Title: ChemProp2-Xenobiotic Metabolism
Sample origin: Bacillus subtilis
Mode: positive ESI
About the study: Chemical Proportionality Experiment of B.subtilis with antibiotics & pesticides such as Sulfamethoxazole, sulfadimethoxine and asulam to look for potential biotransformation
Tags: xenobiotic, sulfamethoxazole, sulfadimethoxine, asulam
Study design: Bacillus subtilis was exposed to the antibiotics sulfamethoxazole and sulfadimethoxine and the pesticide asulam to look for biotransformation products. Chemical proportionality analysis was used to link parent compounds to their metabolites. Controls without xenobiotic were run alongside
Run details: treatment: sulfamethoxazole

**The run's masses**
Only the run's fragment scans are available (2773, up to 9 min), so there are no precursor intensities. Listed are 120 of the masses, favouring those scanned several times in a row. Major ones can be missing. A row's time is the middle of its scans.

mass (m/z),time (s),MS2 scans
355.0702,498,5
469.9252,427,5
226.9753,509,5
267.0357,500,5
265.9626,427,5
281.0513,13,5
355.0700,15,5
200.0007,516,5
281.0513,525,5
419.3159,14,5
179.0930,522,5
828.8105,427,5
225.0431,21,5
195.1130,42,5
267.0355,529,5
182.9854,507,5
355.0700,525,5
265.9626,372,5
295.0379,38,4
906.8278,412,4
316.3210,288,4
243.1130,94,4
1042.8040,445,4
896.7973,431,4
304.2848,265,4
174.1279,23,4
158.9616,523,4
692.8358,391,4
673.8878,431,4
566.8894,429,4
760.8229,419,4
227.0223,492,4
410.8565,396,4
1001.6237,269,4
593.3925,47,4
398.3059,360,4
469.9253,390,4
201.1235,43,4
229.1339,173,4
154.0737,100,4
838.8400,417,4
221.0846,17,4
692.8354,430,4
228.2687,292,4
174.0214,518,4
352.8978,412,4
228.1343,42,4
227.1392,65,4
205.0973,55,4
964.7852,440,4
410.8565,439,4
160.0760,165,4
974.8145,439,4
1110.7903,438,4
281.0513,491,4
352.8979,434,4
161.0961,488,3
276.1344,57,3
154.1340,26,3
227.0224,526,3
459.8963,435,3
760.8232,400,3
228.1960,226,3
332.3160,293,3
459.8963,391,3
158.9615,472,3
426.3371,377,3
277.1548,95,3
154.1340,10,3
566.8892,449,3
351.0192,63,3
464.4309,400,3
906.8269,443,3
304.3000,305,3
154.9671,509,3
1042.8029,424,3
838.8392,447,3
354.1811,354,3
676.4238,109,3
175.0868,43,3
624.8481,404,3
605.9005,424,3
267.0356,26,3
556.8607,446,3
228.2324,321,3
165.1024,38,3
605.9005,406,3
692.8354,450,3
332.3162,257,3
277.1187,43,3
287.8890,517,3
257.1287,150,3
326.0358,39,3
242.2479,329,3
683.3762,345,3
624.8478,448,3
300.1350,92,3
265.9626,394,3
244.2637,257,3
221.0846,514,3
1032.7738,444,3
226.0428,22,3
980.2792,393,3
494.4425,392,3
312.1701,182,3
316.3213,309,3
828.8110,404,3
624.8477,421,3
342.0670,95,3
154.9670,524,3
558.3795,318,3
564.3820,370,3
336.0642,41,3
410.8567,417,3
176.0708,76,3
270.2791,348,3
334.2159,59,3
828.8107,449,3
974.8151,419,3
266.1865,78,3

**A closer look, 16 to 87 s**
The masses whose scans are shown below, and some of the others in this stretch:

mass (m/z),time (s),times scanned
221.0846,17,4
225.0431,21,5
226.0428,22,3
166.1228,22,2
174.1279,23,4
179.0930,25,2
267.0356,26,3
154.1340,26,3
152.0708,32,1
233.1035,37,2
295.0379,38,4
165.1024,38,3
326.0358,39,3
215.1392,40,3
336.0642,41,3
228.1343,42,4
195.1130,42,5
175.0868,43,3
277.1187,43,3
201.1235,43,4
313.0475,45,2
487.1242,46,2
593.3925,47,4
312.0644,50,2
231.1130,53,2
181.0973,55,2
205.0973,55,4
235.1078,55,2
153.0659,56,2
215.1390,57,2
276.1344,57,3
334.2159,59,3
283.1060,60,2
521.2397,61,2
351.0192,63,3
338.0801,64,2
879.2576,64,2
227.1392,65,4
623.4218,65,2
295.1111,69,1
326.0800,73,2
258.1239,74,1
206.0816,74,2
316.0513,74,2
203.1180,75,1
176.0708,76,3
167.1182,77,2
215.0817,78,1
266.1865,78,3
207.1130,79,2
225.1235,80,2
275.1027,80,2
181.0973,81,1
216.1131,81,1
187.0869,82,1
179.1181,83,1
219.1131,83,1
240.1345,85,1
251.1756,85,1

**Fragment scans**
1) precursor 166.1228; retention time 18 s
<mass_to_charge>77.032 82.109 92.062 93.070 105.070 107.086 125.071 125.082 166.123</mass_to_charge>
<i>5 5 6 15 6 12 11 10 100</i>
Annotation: Composition C10H16NO+; not identified further. (p = 0.95)

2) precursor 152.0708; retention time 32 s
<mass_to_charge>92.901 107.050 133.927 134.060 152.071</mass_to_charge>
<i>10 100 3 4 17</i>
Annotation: Composition C8H10NO2+; not identified further. (p = 1.00)

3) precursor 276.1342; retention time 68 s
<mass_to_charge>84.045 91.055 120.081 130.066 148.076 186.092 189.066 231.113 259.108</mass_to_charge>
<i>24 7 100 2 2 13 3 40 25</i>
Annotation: Assigned product ions: 259.108 C14H15N2O3+, 231.113 C13H15N2O2+, 120.081 C8H10N+, 84.045 C4H6NO+. Composition C14H18N3O3+; not identified further. (p = 1.00)

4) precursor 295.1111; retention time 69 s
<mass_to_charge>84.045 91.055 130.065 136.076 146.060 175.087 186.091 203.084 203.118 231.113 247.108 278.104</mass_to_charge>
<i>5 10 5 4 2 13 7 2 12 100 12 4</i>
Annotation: Likely formula C14H18N2O3S ([M+H]+, ion C14H19N2O3S+). (p = 0.95)

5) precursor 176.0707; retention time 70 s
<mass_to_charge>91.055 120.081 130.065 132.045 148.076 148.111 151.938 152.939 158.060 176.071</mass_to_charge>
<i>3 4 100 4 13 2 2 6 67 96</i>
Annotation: Likely formula C10H9NO2 ([M+H]+, ion C10H10NO2+). (p = 0.95)

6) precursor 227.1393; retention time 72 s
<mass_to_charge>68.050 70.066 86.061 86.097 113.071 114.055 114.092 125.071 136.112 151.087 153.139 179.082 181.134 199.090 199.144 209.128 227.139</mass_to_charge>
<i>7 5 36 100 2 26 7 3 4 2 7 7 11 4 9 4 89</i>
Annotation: Likely formula C11H18N2O3 ([M+H]+, ion C11H19N2O3+). (p = 0.95).
Structure candidates for C11H18N2O3 [M+H]+, most likely first:
- 0.27 CC(C)CC1NC(=O)C2C(O)CCN2C1=O
- 0.12 cyclo(L-Leu-L-4-Hyp), CC(C)CC1NC(=O)C2CC(O)CN2C1=O
- 0.09 cyclo(2-Hydroxy-Pro-Leu), CC(C)CC1NC(=O)C2(O)CCCN2C1=O
- 0.06 CCC(C)C1NC(=O)C2C(O)CCN2C1=O
- 0.06 CC(C)CC1N=C(O)C2CCC(O)N2C1=O
- 0.40 none of these

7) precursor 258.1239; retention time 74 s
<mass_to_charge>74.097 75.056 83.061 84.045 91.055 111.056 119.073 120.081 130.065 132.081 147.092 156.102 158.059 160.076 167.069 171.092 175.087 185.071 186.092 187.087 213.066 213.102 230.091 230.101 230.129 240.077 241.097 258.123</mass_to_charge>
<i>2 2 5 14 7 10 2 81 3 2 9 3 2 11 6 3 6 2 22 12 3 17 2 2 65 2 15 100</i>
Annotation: Fragment formulas: 230.129 C13H16N3O+, 120.081 C8H10N+. Composition C14H16N3O2+; not identified further. (p = 0.99)

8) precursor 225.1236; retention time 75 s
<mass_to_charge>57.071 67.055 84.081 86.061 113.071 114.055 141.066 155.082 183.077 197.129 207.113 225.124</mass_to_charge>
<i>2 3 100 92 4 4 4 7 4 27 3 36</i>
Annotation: Likely formula C11H16N2O3 ([M+H]+, ion C11H17N2O3+). (p = 0.86)

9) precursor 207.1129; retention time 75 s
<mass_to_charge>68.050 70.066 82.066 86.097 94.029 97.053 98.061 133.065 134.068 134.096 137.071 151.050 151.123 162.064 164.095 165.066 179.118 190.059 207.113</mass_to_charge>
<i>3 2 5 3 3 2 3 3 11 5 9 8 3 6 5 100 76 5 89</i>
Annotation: Composition C11H15N2O2+; not identified further. (p = 0.99)

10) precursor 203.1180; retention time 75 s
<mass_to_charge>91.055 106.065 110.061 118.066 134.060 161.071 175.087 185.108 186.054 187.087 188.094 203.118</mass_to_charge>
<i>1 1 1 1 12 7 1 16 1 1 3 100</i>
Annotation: Composition C12H15N2O+; not identified further. (p = 0.99)

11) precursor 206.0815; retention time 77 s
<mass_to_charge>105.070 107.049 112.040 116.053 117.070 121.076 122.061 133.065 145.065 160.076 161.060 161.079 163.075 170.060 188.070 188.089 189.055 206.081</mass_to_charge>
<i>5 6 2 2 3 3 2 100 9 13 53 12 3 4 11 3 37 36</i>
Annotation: Assigned product ions: 189.055 C11H9O3+, 161.060 C10H9O2+, 160.076 C10H10NO+, 133.065 C9H9O+. Composition C11H12NO3+; not identified further. (p = 1.00)

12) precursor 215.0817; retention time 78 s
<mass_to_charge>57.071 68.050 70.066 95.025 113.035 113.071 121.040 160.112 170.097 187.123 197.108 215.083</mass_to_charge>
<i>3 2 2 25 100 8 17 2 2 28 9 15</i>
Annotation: Likely formula C12H10N2O2 ([M+H]+, ion C12H11N2O2+). (p = 0.91).
Structure candidates for C12H10N2O2 [M+H]+, most likely first:
- 0.16 O=C(C=Cc1ccc(O)cc1)c1cnc[nH]1 (in silico)
- 0.84 none of these

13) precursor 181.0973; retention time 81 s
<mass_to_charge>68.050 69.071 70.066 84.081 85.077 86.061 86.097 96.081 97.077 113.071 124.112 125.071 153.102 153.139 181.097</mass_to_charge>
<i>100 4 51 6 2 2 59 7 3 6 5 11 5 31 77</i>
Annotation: Composition C9H13N2O2+; not identified further. (p = 0.97)

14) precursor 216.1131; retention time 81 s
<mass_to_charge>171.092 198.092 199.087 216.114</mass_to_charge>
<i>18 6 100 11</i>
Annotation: Assigned ions: 199.087 C12H11N2O+, 171.092 C11H11N2+. Likely formula C12H13N3O ([M+H]+, ion C12H14N3O+). (p = 0.76)

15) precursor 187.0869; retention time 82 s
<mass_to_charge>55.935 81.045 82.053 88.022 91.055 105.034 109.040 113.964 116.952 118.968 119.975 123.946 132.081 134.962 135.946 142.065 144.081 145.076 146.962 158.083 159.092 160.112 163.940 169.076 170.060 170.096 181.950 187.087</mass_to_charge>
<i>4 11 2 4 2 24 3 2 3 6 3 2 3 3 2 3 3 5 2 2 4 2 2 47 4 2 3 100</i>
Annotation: Likely formula C11H10N2O ([M+H]+, ion C11H11N2O+). (p = 0.96).
Structure candidates for C11H10N2O [M+H]+, most likely first:
- 0.25 2-(1H-imidazol-5-yl)-1-phenylethanone, O=C(Cc1cnc[nH]1)c1ccccc1
- 0.75 none of these

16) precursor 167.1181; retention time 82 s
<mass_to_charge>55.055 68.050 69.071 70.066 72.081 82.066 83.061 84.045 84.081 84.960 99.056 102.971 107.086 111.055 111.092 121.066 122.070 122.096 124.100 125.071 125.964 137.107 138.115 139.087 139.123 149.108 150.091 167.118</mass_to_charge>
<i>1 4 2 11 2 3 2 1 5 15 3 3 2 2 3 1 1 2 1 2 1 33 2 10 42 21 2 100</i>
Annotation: Composition C9H15N2O+; not identified further. (p = 0.99)

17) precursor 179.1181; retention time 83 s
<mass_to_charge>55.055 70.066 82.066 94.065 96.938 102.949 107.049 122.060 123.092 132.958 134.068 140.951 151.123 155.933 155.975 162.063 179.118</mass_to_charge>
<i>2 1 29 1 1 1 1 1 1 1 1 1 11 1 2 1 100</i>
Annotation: Composition C10H15N2O+; not identified further. (p = 0.99)

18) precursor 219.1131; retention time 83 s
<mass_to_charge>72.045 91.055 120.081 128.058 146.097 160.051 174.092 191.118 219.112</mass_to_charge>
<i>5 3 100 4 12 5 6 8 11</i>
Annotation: Assigned product ions: 191.118 C11H15N2O+, 174.092 C11H12NO+, 146.097 C10H12N+, 120.081 C8H10N+, 72.045 C3H6NO+. Composition C12H15N2O2+; not identified further. (p = 1.00).
Structure candidates for C12H14N2O2 [M+H]+, most likely first:
- 0.46 Cyclo(L-Phe-Ala), CC1NC(=O)C(Cc2ccccc2)NC1=O
- 0.54 none of these

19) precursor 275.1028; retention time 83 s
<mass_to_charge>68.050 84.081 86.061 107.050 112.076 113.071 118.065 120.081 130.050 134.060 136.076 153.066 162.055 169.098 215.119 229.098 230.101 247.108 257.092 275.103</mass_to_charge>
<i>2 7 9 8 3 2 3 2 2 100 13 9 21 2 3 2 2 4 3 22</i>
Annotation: Peaks explained: 162.055 C9H8NO2+, 153.066 C7H9N2O2+, 136.076 C8H10NO+, 134.060 C8H8NO+, 107.050 C7H7O+, 86.061 C4H8NO+. Likely formula C14H14N2O4 ([M+H]+, ion C14H15N2O4+). (p = 0.79).
Structure candidates for C14H14N2O4 [M+H]+, most likely first:
- 0.06 O=C1NC(=Cc2ccc(O)cc2)C(=O)N2CC(O)CC12 (in silico)
- 0.04 O=C1NC(=Cc2ccc(O)cc2)C(=O)N2CCC(O)C12 (in silico)
- 0.90 none of these

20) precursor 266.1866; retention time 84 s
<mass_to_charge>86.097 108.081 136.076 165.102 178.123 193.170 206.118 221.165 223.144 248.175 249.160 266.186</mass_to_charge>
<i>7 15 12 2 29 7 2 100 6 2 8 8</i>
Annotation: Ion formula probably C14H24N3O2+. (p = 0.82)

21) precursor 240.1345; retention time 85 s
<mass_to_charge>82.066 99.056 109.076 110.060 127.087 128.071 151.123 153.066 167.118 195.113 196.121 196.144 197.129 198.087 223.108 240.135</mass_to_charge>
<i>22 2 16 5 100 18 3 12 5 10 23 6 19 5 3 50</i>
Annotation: Ion formula probably C11H18N3O3+. (p = 0.64)

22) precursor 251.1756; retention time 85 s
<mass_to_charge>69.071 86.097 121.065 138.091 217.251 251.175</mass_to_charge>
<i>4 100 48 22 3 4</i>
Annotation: Fragments: 138.091 C8H12NO+, 121.065 C8H9O+, 86.097 C5H12N+, 69.071 C5H9+. Likely formula C14H22N2O2 ([M+H]+, ion C14H23N2O2+). (p = 1.00)

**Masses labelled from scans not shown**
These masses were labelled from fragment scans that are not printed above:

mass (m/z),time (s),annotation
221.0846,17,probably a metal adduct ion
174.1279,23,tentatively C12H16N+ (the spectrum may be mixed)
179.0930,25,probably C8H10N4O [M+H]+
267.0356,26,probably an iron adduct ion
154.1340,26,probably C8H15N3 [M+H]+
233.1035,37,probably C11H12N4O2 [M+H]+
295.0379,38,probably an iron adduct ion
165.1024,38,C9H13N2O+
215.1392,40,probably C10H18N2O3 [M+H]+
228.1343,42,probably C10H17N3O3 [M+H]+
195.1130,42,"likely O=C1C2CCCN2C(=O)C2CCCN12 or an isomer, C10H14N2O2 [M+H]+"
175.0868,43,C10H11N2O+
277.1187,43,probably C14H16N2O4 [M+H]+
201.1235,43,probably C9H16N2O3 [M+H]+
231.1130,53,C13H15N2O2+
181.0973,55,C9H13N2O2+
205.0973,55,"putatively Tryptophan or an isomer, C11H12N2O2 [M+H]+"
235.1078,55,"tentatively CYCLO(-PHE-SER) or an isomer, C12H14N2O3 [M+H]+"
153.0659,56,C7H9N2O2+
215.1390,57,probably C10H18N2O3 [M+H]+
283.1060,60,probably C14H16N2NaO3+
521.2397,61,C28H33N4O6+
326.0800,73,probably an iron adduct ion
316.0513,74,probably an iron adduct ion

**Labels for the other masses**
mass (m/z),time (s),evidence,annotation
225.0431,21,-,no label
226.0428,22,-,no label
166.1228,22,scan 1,C10H16NO+
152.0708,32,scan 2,C8H10NO2+
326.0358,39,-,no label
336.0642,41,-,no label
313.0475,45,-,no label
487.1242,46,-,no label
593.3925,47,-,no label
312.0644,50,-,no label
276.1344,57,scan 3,C14H18N3O3+
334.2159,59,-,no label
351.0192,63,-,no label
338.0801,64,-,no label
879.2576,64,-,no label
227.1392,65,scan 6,probably C11H18N2O3 [M+H]+
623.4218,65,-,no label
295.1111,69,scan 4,probably C14H18N2O3S [M+H]+
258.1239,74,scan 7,C14H16N3O2+
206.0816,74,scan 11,C11H12NO3+
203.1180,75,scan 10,C12H15N2O+
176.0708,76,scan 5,probably C10H9NO2 [M+H]+
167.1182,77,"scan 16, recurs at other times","C9H15N2O+ (perhaps background, or a peak's tail)"
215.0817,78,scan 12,probably C12H10N2O2 [M+H]+
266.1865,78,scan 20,tentatively C14H24N3O2+
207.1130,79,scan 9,C11H15N2O2+
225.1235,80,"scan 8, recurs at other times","probably C11H16N2O3 [M+H]+ (perhaps background, or a peak's tail)"
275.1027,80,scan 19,probably C14H14N2O4 [M+H]+
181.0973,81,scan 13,C9H13N2O2+
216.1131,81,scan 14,probably C12H13N3O [M+H]+
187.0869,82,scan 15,probably C11H10N2O [M+H]+
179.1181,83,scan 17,C10H15N2O+
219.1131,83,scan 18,C12H15N2O2+
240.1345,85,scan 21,tentatively C11H18N3O3+
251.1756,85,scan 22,probably C14H22N2O2 [M+H]+